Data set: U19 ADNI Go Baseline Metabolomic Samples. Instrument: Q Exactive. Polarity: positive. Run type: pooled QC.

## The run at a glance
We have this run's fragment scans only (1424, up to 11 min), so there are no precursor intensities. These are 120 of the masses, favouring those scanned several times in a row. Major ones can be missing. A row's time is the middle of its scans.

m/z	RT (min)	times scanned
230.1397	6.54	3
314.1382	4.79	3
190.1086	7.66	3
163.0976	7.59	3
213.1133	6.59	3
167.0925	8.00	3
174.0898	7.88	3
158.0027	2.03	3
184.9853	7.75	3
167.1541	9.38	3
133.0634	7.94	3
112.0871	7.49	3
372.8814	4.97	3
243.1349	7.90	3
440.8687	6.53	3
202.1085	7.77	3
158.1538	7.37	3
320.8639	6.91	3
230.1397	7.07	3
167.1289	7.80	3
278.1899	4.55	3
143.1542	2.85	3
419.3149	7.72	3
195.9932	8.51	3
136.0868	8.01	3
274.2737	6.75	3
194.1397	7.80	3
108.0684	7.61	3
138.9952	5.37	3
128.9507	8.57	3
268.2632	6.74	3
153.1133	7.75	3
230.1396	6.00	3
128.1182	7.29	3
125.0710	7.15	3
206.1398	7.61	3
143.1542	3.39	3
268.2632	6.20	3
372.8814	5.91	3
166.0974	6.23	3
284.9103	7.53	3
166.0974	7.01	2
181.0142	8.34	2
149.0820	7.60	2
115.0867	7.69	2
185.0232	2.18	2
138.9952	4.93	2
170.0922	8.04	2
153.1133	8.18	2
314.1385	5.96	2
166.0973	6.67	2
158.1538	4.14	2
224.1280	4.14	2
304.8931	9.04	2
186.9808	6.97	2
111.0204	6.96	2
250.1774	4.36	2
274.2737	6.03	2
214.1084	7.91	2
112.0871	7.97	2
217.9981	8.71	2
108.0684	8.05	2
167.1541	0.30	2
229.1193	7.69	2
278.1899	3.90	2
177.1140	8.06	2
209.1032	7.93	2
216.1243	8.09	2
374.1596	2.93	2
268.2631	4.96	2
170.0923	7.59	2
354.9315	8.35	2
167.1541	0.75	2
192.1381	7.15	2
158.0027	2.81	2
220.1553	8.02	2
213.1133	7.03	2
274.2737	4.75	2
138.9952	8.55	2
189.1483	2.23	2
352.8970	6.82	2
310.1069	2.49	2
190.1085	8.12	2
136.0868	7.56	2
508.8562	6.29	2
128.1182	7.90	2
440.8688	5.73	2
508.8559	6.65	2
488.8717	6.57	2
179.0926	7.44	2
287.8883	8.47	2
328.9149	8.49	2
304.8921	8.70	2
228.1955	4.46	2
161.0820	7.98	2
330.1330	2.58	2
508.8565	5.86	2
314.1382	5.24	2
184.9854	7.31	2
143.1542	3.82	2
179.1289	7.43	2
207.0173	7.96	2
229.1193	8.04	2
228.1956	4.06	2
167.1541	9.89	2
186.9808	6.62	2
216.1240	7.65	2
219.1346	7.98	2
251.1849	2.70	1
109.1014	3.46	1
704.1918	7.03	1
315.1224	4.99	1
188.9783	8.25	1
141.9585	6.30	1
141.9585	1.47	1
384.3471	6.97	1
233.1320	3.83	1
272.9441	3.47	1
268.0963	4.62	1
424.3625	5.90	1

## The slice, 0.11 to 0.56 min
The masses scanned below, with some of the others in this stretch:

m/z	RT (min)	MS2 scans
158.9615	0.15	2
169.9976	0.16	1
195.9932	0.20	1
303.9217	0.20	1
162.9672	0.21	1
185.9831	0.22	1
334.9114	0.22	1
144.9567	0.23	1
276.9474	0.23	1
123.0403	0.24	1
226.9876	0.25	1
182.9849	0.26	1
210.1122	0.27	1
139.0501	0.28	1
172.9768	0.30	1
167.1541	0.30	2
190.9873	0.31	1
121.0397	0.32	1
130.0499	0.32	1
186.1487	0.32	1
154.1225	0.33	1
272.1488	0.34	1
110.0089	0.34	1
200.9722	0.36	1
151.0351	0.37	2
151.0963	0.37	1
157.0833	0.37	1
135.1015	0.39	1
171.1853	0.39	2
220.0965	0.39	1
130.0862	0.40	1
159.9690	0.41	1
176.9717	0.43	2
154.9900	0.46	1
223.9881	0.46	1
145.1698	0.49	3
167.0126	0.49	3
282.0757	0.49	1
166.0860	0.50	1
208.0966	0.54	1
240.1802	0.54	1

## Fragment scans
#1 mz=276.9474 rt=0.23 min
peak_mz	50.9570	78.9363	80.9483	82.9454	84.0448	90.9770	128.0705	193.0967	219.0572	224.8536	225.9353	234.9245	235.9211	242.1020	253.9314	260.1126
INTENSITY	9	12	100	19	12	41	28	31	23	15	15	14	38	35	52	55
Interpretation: Likely inorganic or metal-containing ion. (p = 0.65)

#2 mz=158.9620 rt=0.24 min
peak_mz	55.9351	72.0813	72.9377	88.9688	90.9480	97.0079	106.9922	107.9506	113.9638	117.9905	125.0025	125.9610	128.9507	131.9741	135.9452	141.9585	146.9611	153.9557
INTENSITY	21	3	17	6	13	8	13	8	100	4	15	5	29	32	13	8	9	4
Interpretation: Likely salt cluster ion. (p = 0.80)

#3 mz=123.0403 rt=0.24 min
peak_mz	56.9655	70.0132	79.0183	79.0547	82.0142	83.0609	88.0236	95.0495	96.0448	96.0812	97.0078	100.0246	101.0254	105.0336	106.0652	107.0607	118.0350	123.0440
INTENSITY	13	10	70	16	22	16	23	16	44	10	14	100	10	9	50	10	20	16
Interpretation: Probably not a sample metabolite as such: magnesium adduct ion, MgC4H7N2O+. This scan alone may not settle the call. (p = 0.90)

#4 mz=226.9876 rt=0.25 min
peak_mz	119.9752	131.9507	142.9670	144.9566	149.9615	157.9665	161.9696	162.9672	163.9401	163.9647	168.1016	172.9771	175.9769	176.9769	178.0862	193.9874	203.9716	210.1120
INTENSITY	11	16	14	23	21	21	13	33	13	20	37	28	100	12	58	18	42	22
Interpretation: Likely inorganic or metal-containing ion. (p = 0.80)

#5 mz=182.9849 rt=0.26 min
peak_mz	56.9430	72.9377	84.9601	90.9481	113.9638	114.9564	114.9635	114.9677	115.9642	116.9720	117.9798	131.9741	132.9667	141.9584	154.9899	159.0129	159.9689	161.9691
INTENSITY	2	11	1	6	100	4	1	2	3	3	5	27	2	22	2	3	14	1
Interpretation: Likely inorganic or metal-containing ion. (p = 0.80)

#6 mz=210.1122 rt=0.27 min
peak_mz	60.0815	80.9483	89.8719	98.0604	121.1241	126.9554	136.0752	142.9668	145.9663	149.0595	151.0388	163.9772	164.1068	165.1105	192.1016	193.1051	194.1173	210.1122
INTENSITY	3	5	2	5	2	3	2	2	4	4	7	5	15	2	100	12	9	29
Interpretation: Likely formula C11H15NO3 ([M+H]+, ion C11H16NO3+). (p = 0.95).
Structure candidates for C11H15NO3 [M+H]+, most likely first:
  C=CC1C(O)OC=C2C(=O)N(C)CCC21 0.12
  1-methyl-2-oxo-1-azaspiro[4.5]dec-6-ene-9-carboxylic acid, CN1C(=O)CCC12C=CCC(C(=O)O)C2 0.05
  something else 0.83

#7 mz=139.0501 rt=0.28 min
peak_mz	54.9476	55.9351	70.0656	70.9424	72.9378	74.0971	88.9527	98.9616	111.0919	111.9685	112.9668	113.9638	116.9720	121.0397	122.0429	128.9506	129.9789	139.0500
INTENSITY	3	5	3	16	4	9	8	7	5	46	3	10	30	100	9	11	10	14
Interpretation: Precursor loses H2O to 121.0397. Likely formula C6H6N2O2 ([M+H]+, ion C6H7N2O2+).

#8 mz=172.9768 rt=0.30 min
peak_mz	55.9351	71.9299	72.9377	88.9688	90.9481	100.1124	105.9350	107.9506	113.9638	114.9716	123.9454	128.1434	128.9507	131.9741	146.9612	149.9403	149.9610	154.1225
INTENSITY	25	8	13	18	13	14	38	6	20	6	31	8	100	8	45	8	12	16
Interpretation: Likely inorganic or metal-containing ion. (p = 0.80)

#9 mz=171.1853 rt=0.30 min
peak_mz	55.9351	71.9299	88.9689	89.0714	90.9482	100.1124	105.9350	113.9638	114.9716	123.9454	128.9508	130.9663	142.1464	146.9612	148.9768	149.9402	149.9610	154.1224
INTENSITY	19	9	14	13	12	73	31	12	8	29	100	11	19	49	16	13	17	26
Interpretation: Likely inorganic or metal-containing ion. (p = 0.80)

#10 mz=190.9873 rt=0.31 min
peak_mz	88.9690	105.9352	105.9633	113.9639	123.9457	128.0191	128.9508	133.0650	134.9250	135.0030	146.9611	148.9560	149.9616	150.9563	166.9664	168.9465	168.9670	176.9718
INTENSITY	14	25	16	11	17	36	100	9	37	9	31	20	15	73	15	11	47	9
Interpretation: Likely inorganic or metal-containing ion. (p = 0.80)

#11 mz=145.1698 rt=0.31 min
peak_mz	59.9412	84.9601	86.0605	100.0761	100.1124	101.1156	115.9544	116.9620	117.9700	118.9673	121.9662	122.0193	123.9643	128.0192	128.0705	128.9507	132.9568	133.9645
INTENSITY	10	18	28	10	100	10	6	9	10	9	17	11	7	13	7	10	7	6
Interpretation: Precursor loses C2H7N to 100.1124. Likely formula C8H20N2 ([M+H]+, ion C8H21N2+). Much of the strong signal is not assigned to this ion.

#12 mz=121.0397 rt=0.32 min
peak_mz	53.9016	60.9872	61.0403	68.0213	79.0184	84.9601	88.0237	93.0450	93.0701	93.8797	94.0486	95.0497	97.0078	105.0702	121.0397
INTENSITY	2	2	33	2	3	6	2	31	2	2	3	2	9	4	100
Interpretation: Precursor loses CO to 93.0450. Ion formula C6H5N2O+; adduct and structure open.

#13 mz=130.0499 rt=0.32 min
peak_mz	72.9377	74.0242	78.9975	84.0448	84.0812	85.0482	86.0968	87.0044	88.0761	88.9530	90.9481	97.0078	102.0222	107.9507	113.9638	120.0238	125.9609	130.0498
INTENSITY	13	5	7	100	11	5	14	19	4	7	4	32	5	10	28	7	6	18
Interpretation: Precursor loses CH2O2 to 84.0448. Likely formula C5H7NO3 ([M+H]+, ion C5H8NO3+).

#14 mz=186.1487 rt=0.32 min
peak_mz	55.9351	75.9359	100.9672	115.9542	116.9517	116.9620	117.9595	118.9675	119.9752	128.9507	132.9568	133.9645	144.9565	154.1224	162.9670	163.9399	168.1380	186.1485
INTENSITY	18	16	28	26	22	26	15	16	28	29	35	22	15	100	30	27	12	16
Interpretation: Precursor loses H2O to 168.1380, CH4O to 154.1224. Likely formula C10H19NO2 ([M+H]+, ion C10H20NO2+). Much of the strong signal is not assigned to this ion.

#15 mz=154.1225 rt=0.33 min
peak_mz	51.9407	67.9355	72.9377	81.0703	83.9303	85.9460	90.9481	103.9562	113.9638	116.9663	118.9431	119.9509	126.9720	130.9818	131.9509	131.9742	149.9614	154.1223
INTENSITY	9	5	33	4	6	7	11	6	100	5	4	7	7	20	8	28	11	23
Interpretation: Ion formula C9H16NO+; adduct and structure open. May be an in-source fragment. Much of the strong signal is not assigned to this ion.

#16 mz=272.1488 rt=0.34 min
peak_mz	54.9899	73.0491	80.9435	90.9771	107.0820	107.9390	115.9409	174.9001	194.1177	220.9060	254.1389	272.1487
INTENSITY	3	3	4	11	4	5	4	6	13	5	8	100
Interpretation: Precursor loses H2O to 254.1389. Best ion formula, uncertain: C13H22NO5+.

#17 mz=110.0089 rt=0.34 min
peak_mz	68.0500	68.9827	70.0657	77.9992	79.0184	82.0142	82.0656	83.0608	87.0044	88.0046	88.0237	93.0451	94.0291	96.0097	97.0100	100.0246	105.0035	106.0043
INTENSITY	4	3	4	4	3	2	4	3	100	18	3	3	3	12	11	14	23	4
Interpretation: Probably not a sample metabolite as such: magnesium adduct ion, MgC3H4NO2+. (p = 0.94)

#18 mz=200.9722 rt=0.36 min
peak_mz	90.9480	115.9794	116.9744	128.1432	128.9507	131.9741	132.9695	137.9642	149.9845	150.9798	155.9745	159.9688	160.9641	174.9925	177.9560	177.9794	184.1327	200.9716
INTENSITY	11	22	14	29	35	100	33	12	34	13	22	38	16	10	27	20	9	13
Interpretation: Probably not a sample metabolite as such: iron adduct ion, FeC5H7NO4+. (p = 0.97)

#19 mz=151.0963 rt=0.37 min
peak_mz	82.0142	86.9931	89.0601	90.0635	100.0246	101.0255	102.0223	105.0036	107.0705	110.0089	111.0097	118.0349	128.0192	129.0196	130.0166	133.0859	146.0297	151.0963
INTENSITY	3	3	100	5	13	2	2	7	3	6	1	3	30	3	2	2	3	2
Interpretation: [M+H]+ of C6H14O4, probably Triethylene glycol, OCCOCCOCCO. (p = 0.79).
Structure candidates for C6H14O4 [M+H]+, most likely first:
  Triethylene glycol, OCCOCCOCCO 0.79
  something else 0.21

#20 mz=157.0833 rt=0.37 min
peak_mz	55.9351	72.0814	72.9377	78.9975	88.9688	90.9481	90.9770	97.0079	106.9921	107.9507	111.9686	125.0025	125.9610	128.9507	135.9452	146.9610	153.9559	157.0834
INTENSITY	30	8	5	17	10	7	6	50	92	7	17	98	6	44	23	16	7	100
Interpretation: Ion formula C6H14NaO3+; adduct and structure open. Another ion of the same compound would help confirm this. Much of the strong signal is not assigned to this ion.

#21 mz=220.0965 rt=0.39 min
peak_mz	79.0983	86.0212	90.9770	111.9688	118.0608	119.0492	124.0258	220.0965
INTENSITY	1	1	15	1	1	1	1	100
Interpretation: Best ion formula, uncertain: C12H14NO3+.

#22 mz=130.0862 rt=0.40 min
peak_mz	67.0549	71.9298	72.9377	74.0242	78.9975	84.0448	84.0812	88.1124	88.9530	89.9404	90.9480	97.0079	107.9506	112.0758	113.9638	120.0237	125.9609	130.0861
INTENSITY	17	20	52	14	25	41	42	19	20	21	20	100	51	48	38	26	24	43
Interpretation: Precursor loses H2O to 112.0758, CH2O2 to 84.0812, C2H6O to 84.0448, C4H8 to 74.0242. Best ion formula, uncertain: C6H12NO2+. Much of the strong signal is not assigned to this ion.

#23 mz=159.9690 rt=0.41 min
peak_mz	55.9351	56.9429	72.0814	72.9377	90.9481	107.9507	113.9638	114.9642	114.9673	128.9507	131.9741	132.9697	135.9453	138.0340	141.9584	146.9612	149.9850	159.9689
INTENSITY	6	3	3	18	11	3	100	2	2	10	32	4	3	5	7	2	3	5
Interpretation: Likely inorganic or metal-containing ion. (p = 0.80)

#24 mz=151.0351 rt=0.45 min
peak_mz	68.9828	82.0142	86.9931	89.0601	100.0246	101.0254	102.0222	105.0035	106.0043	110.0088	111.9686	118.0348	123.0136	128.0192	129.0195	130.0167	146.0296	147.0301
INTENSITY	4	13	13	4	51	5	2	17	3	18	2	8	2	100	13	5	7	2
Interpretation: Probably not a sample metabolite as such: magnesium adduct ion, MgC5H7N2O2+. (p = 0.79)

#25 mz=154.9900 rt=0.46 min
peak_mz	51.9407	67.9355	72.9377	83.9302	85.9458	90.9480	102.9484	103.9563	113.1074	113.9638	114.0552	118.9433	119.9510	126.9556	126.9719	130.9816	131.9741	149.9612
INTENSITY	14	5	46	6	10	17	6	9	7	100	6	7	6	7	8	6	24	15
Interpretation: Likely inorganic or metal-containing ion. (p = 0.80)

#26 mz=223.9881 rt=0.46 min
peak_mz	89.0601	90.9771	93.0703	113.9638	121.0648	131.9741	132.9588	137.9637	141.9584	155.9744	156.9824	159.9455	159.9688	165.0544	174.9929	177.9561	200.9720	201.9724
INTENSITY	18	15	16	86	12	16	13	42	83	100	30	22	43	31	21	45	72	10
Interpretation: Likely inorganic or metal-containing ion. (p = 0.80)

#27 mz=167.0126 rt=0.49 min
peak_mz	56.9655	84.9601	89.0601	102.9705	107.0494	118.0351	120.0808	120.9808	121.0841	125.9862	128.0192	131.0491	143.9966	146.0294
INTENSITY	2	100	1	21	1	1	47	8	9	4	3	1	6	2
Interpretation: Probably not a sample metabolite as such: calcium adduct ion, CaC5H7N2O2+. (p = 0.86)

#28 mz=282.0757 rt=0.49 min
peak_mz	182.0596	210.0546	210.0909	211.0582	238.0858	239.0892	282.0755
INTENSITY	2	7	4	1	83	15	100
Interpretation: Precursor loses CO2 to 238.0858. Likely formula C16H11NO4 ([M+H]+, ion C16H12NO4+). (p = 0.82)

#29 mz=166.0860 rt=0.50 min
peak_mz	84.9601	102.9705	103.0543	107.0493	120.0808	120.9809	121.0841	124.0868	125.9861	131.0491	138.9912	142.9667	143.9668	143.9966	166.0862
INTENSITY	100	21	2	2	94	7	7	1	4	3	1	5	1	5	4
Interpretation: Precursor loses CH2O2 to 120.0808. Ion formula C9H12NO2+; adduct and structure open. This scan alone may not settle the call. Much of the strong signal is not assigned to this ion.

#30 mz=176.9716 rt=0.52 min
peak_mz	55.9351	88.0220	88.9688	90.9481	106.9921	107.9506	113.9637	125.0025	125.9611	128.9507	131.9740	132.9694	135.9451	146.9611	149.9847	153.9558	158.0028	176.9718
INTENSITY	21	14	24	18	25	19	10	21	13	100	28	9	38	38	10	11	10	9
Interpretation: Likely inorganic or metal-containing ion. (p = 0.80)

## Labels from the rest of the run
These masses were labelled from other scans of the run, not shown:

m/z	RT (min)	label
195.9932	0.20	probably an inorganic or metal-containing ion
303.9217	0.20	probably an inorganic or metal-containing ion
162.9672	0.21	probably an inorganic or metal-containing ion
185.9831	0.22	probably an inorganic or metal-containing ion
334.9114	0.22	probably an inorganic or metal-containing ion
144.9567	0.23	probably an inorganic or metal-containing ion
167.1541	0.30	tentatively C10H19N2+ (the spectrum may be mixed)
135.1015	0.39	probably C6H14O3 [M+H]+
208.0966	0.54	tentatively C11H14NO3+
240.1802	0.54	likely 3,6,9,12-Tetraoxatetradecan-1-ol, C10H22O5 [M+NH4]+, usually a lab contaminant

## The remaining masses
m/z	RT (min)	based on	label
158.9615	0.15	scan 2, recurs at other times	probably a salt cluster ion (perhaps background, or a peak's tail)
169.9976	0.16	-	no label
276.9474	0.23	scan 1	probably an inorganic or metal-containing ion
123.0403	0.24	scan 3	probably a magnesium adduct ion
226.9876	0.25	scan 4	probably an inorganic or metal-containing ion
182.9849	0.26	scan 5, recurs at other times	probably an inorganic or metal-containing ion (perhaps background, or a peak's tail)
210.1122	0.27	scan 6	probably C11H15NO3 [M+H]+
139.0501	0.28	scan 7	probably C6H6N2O2 [M+H]+
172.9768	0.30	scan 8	probably an inorganic or metal-containing ion
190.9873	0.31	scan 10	probably an inorganic or metal-containing ion
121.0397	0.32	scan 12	probably C6H5N2O+
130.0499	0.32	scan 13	probably C5H7NO3 [M+H]+
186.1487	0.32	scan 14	probably C10H19NO2 [M+H]+ (the spectrum may be mixed)
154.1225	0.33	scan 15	probably C9H16NO+ (the spectrum may be mixed)
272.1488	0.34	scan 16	tentatively C13H22NO5+
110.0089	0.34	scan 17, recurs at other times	probably a magnesium adduct ion (perhaps background, or a peak's tail)
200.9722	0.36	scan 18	probably an iron adduct ion
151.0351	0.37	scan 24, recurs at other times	probably a magnesium adduct ion (perhaps background, or a peak's tail)
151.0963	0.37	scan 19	likely Triethylene glycol, C6H14O4 [M+H]+, usually a lab contaminant
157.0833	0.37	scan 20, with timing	probably [M+Na]+ of the molecule that gives 135.1015 (C6H14O3)
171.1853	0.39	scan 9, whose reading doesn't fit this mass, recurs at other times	no label (perhaps background, or a peak's tail)
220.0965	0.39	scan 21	tentatively C12H14NO3+
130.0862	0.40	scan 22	tentatively C6H12NO2+ (the spectrum may be mixed)
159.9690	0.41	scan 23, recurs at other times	probably an inorganic or metal-containing ion (perhaps background, or a peak's tail)
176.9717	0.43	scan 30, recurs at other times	probably an inorganic or metal-containing ion (perhaps background, or a peak's tail)
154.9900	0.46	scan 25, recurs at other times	probably an inorganic or metal-containing ion (perhaps background, or a peak's tail)
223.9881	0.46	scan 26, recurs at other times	probably an inorganic or metal-containing ion (perhaps background, or a peak's tail)
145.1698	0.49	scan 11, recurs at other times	probably C8H20N2 [M+H]+ (the spectrum may be mixed) (perhaps background, or a peak's tail)
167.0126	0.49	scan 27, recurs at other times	probably a calcium adduct ion (perhaps background, or a peak's tail)
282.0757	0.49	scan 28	probably C16H11NO4 [M+H]+
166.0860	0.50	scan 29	probably C9H12NO2+ (the spectrum may be mixed)

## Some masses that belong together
- At 0.39 min, 2 masses probably come from one molecule, C6H14O3: 135.1015 [M+H]+ and 157.0833 [M+Na]+.